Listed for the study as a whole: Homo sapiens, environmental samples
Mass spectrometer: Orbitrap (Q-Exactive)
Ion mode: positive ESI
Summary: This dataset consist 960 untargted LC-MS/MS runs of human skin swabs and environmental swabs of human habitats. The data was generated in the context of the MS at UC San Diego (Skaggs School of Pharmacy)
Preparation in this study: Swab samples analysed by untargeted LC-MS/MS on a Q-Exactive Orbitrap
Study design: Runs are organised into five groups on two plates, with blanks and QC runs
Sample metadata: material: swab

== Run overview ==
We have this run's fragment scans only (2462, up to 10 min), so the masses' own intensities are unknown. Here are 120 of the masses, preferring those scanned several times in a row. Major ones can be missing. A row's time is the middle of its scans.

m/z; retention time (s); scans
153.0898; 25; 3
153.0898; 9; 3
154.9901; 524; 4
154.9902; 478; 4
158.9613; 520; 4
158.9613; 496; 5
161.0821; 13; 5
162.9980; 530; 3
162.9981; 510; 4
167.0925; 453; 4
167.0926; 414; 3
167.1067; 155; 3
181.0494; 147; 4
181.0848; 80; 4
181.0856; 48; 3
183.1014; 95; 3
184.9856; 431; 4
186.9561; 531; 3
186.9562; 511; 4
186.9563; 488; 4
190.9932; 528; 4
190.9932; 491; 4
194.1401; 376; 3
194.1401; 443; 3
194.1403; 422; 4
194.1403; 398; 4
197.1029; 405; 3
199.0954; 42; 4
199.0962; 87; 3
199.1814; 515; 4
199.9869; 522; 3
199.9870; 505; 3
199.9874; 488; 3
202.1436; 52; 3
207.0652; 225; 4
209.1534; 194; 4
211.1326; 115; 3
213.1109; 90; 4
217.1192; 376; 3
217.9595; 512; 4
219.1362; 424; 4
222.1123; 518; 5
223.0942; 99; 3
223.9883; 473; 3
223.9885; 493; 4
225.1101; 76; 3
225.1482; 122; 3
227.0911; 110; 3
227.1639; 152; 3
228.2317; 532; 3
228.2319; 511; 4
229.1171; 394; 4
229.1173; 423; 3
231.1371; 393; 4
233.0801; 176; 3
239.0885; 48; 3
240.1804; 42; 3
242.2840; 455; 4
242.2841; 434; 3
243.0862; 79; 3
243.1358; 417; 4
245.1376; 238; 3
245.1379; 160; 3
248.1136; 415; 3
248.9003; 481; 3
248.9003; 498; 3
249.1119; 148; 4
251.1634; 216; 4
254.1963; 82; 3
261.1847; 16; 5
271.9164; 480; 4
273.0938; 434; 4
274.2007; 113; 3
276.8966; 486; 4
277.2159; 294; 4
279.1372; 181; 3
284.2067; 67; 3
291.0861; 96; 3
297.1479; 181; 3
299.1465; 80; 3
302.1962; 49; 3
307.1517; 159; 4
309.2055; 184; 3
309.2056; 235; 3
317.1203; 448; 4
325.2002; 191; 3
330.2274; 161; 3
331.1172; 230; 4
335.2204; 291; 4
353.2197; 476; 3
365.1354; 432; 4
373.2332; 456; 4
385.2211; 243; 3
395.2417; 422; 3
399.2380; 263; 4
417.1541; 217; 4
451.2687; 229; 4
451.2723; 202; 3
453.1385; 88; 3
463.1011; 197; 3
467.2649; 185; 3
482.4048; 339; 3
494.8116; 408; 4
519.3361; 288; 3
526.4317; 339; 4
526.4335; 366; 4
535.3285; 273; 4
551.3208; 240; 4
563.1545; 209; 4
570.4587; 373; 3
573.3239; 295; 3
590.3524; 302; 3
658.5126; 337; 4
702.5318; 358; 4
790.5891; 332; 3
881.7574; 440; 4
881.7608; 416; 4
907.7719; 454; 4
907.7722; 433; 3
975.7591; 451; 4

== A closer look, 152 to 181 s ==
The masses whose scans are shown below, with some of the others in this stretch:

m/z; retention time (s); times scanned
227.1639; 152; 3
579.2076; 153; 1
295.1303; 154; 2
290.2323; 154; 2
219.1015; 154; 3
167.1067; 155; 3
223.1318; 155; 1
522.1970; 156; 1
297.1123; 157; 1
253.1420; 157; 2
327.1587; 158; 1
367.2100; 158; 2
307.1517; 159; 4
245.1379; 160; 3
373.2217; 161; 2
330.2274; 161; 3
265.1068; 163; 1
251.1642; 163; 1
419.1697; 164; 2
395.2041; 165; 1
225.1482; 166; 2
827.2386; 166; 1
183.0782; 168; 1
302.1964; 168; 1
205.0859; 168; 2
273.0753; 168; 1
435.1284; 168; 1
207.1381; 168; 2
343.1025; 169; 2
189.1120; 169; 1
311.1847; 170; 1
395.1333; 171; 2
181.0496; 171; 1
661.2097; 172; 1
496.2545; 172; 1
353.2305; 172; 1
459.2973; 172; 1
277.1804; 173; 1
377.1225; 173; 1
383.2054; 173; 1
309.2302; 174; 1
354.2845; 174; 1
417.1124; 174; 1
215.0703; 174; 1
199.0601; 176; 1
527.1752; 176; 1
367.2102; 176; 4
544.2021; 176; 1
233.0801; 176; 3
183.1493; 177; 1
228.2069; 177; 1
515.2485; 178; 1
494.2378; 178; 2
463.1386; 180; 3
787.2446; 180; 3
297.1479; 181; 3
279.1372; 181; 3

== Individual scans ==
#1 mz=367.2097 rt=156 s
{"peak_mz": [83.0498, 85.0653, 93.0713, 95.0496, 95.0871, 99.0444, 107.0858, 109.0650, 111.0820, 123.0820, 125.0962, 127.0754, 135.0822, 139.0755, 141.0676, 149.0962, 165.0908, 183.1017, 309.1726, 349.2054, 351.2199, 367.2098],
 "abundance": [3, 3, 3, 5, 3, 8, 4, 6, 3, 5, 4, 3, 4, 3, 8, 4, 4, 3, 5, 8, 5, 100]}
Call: Best ion formula, uncertain: C18H32NaO6+.
Peaks: 367.2098 C18H32NaO6+ precursor | 183.1017 C10H15O3+ | 165.0908 C10H13O2+ | 149.0962 C10H13O+ | 139.0755 C8H11O2+ | 127.0754 C7H11O2+ | 109.0650 C7H9O+ | 107.0858 C8H11+ | 99.0444 C5H7O2+ | 95.0496 C6H7O+ | 85.0653 C5H9O+ | 83.0498 C5H7O+

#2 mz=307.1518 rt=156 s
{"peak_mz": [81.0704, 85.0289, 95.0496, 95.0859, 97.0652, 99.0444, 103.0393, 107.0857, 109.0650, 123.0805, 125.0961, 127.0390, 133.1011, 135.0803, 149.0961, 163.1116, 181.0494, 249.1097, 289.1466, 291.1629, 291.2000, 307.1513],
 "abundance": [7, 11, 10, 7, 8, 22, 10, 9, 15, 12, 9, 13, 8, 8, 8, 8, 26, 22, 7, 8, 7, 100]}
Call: Ion C15H24NaO5+, likely [M+Na]+ of C15H24O5; structure open.
Peaks: 307.1513 C15H24NaO5+ precursor | 249.1097 C12H18NaO4+ loss of C3H6O | 181.0494 C9H9O4+ | 163.1116 C11H15O+ | 149.0961 C10H13O+ | 133.1011 C10H13+ | 127.0390 C6H7O3+ | 109.0650 C7H9O+ | 107.0857 C8H11+ | 103.0393 C4H7O3+ | 99.0444 C5H7O2+ | 97.0652 C6H9O+ | 95.0859 C7H11+ | 95.0496 C6H7O+ | 85.0289 C4H5O2+ | 81.0704 C6H9+

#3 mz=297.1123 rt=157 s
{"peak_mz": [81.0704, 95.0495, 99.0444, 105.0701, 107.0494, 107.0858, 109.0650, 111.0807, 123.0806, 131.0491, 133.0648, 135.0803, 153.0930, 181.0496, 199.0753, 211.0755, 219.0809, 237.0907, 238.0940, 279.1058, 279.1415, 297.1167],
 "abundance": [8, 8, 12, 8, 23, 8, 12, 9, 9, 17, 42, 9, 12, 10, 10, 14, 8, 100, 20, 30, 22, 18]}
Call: Best ion formula, uncertain: C18H17O4+.
Peaks: 237.0907 C16H13O2+ loss of C2H4O2 | 219.0809 C16H11O+ loss of C2H6O3 | 211.0755 C14H11O2+ loss of C4H6O2 | 199.0753 C13H11O2+ loss of C5H6O2 | 181.0496 C9H9O4+ | 133.0648 C9H9O+ | 131.0491 C9H7O+ | 111.0807 C7H11O+ | 109.0650 C7H9O+ | 107.0858 C8H11+ | 107.0494 C7H7O+ | 105.0701 C8H9+ | 99.0444 C5H7O2+ | 95.0495 C6H7O+ | 81.0704 C6H9+
Candidates for C18H16O4 [M+H]+, with the chance of each: O=C1CCc2ccc(O)c(c2)Oc2ccc(cc2)C=CCO1 0.38 | not listed 0.62

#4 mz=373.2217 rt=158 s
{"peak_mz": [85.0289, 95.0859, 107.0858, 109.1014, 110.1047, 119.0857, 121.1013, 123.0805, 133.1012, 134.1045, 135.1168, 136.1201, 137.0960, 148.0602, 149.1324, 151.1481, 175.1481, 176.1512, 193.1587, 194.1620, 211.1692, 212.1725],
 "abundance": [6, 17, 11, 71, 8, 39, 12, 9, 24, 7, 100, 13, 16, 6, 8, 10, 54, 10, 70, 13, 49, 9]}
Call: Ion C19H33O7+, likely [M+H]+ of C19H32O7; structure open. Class: Fatty Acyls.
Peaks: 211.1692 C13H23O2+ | 193.1587 C13H21O+ | 175.1481 C13H19+ | 151.1481 C11H19+ | 149.1324 C11H17+ | 137.0960 C9H13O+ | 135.1168 C10H15+ | 133.1012 C10H13+ | 119.0857 C9H11+ | 109.1014 C8H13+ | 107.0858 C8H11+ | 95.0859 C7H11+ | 85.0289 C4H5O2+
Candidates for C19H32O7 [M+H]+, with the chance of each: CC1=CC(=O)CC(C)(C)C1CCC(C)OC1OC(CO)C(O)C(O)C1O 0.12 | not listed 0.88

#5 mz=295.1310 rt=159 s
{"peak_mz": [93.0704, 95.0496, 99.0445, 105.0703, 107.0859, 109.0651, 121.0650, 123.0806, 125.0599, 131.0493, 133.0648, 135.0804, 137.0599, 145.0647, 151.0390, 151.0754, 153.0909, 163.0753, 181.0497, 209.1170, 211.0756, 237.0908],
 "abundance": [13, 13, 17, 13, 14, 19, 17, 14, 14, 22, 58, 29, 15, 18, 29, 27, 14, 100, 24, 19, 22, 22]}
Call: Fragments with one fitting formula: 125.0599 C7H9O2+, 121.0650 C8H9O+, 109.0651 C7H9O+, 107.0859 C8H11+, 105.0703 C8H9+, 99.0445 C5H7O2+, 95.0496 C6H7O+, 93.0704 C7H9+. Candidate ion formulas, none certain: C12H24O6P+ 0.28. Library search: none.

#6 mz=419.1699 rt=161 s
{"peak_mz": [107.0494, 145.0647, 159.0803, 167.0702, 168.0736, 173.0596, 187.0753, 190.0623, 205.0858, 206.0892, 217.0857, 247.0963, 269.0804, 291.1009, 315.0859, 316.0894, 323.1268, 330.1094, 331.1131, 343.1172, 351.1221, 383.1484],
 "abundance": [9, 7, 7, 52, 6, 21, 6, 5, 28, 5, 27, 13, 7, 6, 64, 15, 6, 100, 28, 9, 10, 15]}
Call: Likely syringaresinol, COc1cc(C2OCC3C(c4cc(OC)c(O)c(OC)c4)OCC23)cc(OC)c1O or a close isomer (C22H26O8, [M+H]+).
Peaks: 383.1484 C22H23O6+ loss of 2 H2O | 351.1221 C21H19O5+ | 343.1172 C19H19O6+ loss of C3H8O2 | 330.1094 C18H18O6+• | 315.0859 C17H15O6+ | 291.1009 C19H15O3+ | 269.0804 C16H13O4+ | 247.0963 C14H15O4+ | 217.0857 C13H13O3+ | 205.0858 C12H13O3+ | 187.0753 C12H11O2+ | 173.0596 C11H9O2+ | 167.0702 C9H11O3+ | 159.0803 C11H11O+ | 145.0647 C10H9O+ | 107.0494 C7H7O+
Candidates for C22H26O8 [M+H]+, with the chance of each: syringaresinol, COc1cc(C2OCC3C(c4cc(OC)c(O)c(OC)c4)OCC23)cc(OC)c1O 0.44 | not listed 0.56

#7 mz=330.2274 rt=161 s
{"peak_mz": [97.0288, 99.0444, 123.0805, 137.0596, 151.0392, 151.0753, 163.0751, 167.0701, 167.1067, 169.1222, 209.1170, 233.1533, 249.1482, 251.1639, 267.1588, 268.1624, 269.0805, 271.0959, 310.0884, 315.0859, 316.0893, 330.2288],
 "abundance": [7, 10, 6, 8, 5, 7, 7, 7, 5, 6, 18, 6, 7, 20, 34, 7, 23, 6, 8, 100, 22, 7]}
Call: Best ion formula, uncertain: C17H32NO5+. A better scan would help confirm this. Much of the strong signal is not assigned to this ion.

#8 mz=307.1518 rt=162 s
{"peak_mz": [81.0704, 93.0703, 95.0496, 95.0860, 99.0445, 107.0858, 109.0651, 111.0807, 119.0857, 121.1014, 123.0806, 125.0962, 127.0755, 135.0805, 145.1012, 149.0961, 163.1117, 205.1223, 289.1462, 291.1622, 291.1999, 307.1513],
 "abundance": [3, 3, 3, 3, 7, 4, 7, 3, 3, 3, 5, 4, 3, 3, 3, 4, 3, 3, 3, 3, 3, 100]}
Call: Ion C15H24NaO5+, likely [M+Na]+ of C15H24O5; structure open.
Peaks: 307.1513 C15H24NaO5+ precursor | 205.1223 C13H17O2+ | 163.1117 C11H15O+ | 149.0961 C10H13O+ | 145.1012 C11H13+ | 127.0755 C7H11O2+ | 119.0857 C9H11+ | 111.0807 C7H11O+ | 109.0651 C7H9O+ | 107.0858 C8H11+ | 99.0445 C5H7O2+ | 95.0860 C7H11+ | 95.0496 C6H7O+ | 93.0703 C7H9+ | 81.0704 C6H9+

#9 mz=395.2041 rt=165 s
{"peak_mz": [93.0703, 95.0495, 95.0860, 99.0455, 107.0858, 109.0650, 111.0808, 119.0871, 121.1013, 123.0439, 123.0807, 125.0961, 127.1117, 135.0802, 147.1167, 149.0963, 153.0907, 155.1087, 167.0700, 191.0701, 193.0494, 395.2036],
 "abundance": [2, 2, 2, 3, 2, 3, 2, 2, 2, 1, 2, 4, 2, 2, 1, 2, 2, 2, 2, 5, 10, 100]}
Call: Appears at about the same time as scan 4, and the two masses fit one molecule, C19H32O7, as [M+H]+ there and [M+Na]+ here. Tentatively Megastigm-5-en-4-one 9-glucoside, CC1=C(CCC(C)OC2OC(CO)C(O)C(O)C2O)C(C)(C)CCC1=O or a related isomer (C19H32O7, [M+Na]+). Class: Fatty Acyls. This ion alone may not settle the call.
Peaks: 395.2036 C19H32NaO7+ precursor | 193.0494 C10H9O4+ | 191.0701 C11H11O3+ | 167.0700 C9H11O3+ | 153.0907 C9H13O2+ | 149.0963 C10H13O+ | 147.1167 C11H15+ | 127.1117 C8H15O+ | 123.0439 C7H7O2+ | 111.0808 C7H11O+ | 109.0650 C7H9O+ | 107.0858 C8H11+ | 95.0860 C7H11+ | 95.0495 C6H7O+ | 93.0703 C7H9+

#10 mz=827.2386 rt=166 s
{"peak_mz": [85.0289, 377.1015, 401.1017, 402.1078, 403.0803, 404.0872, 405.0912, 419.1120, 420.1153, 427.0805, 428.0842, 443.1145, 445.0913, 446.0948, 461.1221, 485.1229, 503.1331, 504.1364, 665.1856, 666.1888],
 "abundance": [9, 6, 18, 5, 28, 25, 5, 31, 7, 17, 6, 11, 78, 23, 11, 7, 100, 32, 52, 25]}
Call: Ion C40H43O19+, likely [M+H]+ of C40H42O19; structure open.
Peaks: 665.1856 C34H33O14+ | 503.1331 C28H23O9+ | 485.1229 C28H21O8+ | 461.1221 C26H21O8+ | 445.0913 C25H17O8+ | 443.1145 C26H19O7+ | 427.0805 C25H15O7+ | 419.1120 C24H19O7+ | 403.0803 C23H15O7+ | 401.1017 C24H17O6+ | 377.1015 C22H17O6+ | 85.0289 C4H5O2+

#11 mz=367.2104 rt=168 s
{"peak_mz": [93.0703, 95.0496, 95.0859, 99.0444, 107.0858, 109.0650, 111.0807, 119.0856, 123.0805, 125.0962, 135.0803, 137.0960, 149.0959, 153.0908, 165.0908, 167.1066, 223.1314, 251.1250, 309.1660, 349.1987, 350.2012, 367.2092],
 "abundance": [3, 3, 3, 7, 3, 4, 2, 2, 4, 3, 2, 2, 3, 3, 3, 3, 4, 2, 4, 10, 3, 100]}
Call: Best ion formula, uncertain: C18H32NaO6+.
Peaks: 367.2092 C18H32NaO6+ precursor | 349.1987 C18H30NaO5+ loss of H2O | 251.1250 C12H20NaO4+ | 223.1314 C11H20NaO3+ | 167.1066 C10H15O2+ | 165.0908 C10H13O2+ | 153.0908 C9H13O2+ | 149.0959 C10H13O+ | 137.0960 C9H13O+ | 119.0856 C9H11+ | 111.0807 C7H11O+ | 109.0650 C7H9O+ | 107.0858 C8H11+ | 99.0444 C5H7O2+ | 95.0859 C7H11+ | 95.0496 C6H7O+ | 93.0703 C7H9+

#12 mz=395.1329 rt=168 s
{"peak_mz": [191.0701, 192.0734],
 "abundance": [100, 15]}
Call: Best ion formula, uncertain: C19H23O9+.
Peaks: 191.0701 C11H11O3+

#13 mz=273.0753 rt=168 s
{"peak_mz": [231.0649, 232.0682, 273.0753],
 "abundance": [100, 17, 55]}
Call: Ion C15H13O5+, likely [M+H]+ of C15H12O5; structure open.
Peaks: 273.0753 C15H13O5+ precursor | 231.0649 C13H11O4+ loss of C2H2O

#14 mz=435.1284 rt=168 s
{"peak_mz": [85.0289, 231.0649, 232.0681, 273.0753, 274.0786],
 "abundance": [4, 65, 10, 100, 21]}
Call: Ion C21H23O10+, likely [M+H]+ of C21H22O10; structure open.
Peaks: 273.0753 C15H13O5+ | 231.0649 C13H11O4+ | 85.0289 C4H5O2+

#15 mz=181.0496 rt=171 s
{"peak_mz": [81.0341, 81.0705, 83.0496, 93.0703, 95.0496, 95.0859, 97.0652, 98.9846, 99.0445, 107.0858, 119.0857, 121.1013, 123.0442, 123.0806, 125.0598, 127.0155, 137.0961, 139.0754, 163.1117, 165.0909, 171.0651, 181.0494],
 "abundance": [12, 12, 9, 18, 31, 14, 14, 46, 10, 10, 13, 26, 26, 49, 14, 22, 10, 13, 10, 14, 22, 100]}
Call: Ion formula C9H9O4+; adduct and structure open.

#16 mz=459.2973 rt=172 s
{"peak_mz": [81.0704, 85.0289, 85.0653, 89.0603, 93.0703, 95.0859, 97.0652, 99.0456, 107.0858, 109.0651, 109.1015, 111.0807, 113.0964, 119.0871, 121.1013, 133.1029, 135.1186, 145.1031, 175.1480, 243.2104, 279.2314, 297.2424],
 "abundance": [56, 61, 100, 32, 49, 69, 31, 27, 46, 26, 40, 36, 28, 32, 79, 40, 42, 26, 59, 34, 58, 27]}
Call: Fragments with one fitting formula: 113.0964 C7H13O+, 111.0807 C7H11O+, 109.1015 C8H13+, 109.0651 C7H9O+, 107.0858 C8H11+, 97.0652 C6H9O+, 95.0859 C7H11+, 93.0703 C7H9+, 89.0603 C4H9O2+, 85.0653 C5H9O+, 85.0289 C4H5O2+, 81.0704 C6H9+. Often a marker: 89.0603 (polyethylene glycol unit); isomers are possible. No formula scored well. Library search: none.

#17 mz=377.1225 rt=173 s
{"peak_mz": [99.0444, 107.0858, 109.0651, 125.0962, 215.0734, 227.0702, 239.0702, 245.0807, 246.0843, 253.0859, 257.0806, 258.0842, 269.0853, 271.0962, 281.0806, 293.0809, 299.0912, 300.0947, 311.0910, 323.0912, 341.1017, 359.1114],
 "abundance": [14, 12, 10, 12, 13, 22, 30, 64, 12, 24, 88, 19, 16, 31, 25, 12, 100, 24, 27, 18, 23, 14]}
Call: Ion C19H21O8+, likely [M+H]+ of C19H20O8; structure open.
Peaks: 341.1017 C19H17O6+ loss of 2 H2O | 323.0912 C19H15O5+ loss of 3 H2O | 311.0910 C18H15O5+ | 299.0912 C17H15O5+ loss of C2H6O3 | 293.0809 C18H13O4+ | 281.0806 C17H13O4+ | 271.0962 C16H15O4+ | 257.0806 C15H13O4+ | 253.0859 C16H13O3+ | 245.0807 C14H13O4+ | 239.0702 C15H11O3+ | 227.0702 C14H11O3+ | 109.0651 C7H9O+ | 107.0858 C8H11+ | 99.0444 C5H7O2+
Candidates, with the chance of each: aloesin, CC(=O)Cc1cc(=O)c2c(C)cc(O)c(C3OC(CO)C(O)C(O)C3O)c2o1 as [M+H-H2O]+ 0.14 | Hyperinone, O=C(c1ccccc1)c1cc(O)c(C2OC(CO)C(O)C(O)C2O)c(O)c1 as [M+H]+ 0.05 | not listed 0.81

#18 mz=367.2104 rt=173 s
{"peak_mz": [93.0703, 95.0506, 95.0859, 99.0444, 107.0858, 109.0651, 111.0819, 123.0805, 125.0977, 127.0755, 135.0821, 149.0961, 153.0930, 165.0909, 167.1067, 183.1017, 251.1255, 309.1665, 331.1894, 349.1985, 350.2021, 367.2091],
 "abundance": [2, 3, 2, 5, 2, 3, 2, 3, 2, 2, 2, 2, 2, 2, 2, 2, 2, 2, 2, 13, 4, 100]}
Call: Best ion formula, uncertain: C18H32NaO6+.
Peaks: 367.2091 C18H32NaO6+ precursor | 349.1985 C18H30NaO5+ loss of H2O | 309.1665 C15H26NaO5+ loss of C3H6O | 251.1255 C12H20NaO4+ | 183.1017 C10H15O3+ | 167.1067 C10H15O2+ | 165.0909 C10H13O2+ | 149.0961 C10H13O+ | 127.0755 C7H11O2+ | 109.0651 C7H9O+ | 107.0858 C8H11+ | 99.0444 C5H7O2+ | 95.0859 C7H11+ | 93.0703 C7H9+

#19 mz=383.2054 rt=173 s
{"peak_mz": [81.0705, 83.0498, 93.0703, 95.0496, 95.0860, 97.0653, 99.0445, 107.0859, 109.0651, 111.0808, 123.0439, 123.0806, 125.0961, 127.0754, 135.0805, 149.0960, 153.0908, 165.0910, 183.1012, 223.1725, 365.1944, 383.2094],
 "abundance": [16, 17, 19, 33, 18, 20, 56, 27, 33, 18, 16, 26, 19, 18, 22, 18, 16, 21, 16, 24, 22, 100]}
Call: Candidate ion formulas, none certain: C20H31O7+ 0.86. Assuming C20H31O7+: assigned ions: 183.1012 C10H15O3+, 165.0910 C10H13O2+, 153.0908 C9H13O2+, 149.0960 C10H13O+, 127.0754 C7H11O2+, 123.0439 C7H7O2+, 111.0808 C7H11O+, 109.0651 C7H9O+, 107.0859 C8H11+, 99.0445 C5H7O2+, 97.0653 C6H9O+, 95.0860 C7H11+, 95.0496 C6H7O+, 93.0703 C7H9+, 83.0498 C5H7O+, 81.0705 C6H9+. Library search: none.

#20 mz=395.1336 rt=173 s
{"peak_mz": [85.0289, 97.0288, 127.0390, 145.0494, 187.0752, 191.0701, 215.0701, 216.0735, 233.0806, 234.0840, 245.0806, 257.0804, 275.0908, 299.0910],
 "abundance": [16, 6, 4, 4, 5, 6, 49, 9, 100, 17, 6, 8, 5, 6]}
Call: Tentatively CC(=O)c1c(C)cc2cc(O)cc(OC3OC(CO)C(O)C(O)C3O)c2c1O or a related isomer (C19H22O9, [M+H]+). Class: Organooxygen compounds.
Peaks: 299.0910 C17H15O5+ | 275.0908 C15H15O5+ | 257.0804 C15H13O4+ | 245.0806 C14H13O4+ | 233.0806 C13H13O4+ | 215.0701 C13H11O3+ | 191.0701 C11H11O3+ | 187.0752 C12H11O2+ | 145.0494 C6H9O4+ | 127.0390 C6H7O3+ | 97.0288 C5H5O2+ | 85.0289 C4H5O2+

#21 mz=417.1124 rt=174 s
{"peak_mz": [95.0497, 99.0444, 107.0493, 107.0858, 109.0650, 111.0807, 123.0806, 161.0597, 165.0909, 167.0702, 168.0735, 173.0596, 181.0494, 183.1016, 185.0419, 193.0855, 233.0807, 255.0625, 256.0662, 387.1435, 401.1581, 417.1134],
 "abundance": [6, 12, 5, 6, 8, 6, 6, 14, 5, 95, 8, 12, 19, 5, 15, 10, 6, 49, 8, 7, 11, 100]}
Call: Fragments with one fitting formula: 111.0807 C7H11O+, 109.0650 C7H9O+, 107.0858 C8H11+, 107.0493 C7H7O+, 99.0444 C5H7O2+, 95.0497 C6H7O+. No formula scored well. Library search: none.

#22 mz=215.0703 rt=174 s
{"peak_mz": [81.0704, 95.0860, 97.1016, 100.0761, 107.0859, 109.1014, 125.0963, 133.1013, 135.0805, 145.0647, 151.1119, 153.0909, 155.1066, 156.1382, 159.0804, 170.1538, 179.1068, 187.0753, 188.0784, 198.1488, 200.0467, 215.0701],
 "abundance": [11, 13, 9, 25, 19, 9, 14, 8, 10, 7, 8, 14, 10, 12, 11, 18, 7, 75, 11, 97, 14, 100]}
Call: Best ion formula, uncertain: C13H11O3+.

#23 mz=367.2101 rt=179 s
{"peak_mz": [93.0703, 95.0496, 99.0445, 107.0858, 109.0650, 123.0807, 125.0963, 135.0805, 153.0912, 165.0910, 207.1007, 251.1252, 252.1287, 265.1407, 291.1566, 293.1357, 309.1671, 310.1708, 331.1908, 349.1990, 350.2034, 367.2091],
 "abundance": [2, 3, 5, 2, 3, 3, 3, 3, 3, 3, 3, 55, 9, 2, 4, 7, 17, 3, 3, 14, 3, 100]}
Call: Likely magnesium adduct ion: MgC16H36O5Cl+.

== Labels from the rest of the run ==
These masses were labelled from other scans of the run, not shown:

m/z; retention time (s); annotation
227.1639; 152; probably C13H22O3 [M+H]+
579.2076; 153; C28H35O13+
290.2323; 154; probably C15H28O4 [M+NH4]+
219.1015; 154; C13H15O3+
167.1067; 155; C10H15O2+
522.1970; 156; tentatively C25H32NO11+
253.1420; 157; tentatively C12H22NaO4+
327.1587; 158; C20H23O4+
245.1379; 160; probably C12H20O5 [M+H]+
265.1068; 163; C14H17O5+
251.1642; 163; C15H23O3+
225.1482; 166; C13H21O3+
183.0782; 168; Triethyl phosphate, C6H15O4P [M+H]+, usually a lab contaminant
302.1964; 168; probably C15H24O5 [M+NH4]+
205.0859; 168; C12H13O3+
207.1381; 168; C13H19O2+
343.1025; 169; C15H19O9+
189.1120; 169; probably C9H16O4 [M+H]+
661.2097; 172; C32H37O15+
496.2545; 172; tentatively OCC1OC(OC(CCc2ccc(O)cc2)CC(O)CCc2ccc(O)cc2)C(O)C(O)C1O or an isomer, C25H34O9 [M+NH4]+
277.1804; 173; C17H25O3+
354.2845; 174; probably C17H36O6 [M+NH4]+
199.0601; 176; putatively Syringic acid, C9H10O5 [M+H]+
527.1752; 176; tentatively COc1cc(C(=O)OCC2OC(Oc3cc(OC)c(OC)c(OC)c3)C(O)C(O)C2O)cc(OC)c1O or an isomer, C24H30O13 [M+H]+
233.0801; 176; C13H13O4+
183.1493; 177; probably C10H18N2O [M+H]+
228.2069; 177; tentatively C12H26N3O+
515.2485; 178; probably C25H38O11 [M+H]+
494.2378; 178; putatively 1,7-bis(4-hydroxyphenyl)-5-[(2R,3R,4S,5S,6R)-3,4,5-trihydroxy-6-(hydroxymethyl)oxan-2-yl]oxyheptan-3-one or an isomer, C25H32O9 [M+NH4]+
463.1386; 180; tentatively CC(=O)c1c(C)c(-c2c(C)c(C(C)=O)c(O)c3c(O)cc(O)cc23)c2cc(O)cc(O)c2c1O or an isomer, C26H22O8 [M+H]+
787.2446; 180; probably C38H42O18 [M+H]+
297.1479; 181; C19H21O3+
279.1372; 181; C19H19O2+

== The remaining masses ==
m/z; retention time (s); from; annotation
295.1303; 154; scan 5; unassigned
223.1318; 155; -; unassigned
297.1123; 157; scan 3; tentatively C18H17O4+
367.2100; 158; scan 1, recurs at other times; tentatively C18H32NaO6+ (perhaps background, or a peak's tail)
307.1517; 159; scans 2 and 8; probably C15H24O5 [M+Na]+
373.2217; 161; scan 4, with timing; probably [M+H]+ of the molecule that gives 395.2041 (tentatively Megastigm-5-en-4-one 9-glucoside or an isomer)
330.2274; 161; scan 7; tentatively C17H32NO5+ (the spectrum may be mixed)
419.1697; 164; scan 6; likely syringaresinol or an isomer, C22H26O8 [M+H]+
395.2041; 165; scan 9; tentatively Megastigm-5-en-4-one 9-glucoside or an isomer, C19H32O7 [M+Na]+
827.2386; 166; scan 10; probably C40H42O19 [M+H]+
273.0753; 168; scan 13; probably C15H12O5 [M+H]+
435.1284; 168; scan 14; probably C21H22O10 [M+H]+
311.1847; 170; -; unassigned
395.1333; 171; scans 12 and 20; tentatively CC(=O)c1c(C)cc2cc(O)cc(OC3OC(CO)C(O)C(O)C3O)c2c1O or an isomer, C19H22O9 [M+H]+
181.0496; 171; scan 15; probably C9H9O4+
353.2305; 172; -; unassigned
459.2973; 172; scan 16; unassigned
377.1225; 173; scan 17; probably C19H20O8 [M+H]+
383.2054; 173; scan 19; unassigned
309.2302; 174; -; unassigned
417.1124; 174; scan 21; unassigned
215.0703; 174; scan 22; tentatively C13H11O3+
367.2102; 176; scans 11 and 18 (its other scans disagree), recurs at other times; tentatively C18H32NaO6+ (perhaps background, or a peak's tail)
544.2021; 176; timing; probably [M+NH4]+ of the molecule that gives 527.1752 (C24H30O13)

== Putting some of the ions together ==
- At 165 s, 2 masses probably come from one molecule, tentatively Megastigm-5-en-4-one 9-glucoside or an isomer (C19H32O7): 395.2041 [M+Na]+ and 373.2217 [M+H]+.
- At 176 s, 2 masses probably come from one molecule, tentatively COc1cc(C(=O)OCC2OC(Oc3cc(OC)c(OC)c(OC)c3)C(O)C(O)C2O)cc(OC)c1O or an isomer (C24H30O13): 527.1752 [M+H]+ and 544.2021 [M+NH4]+.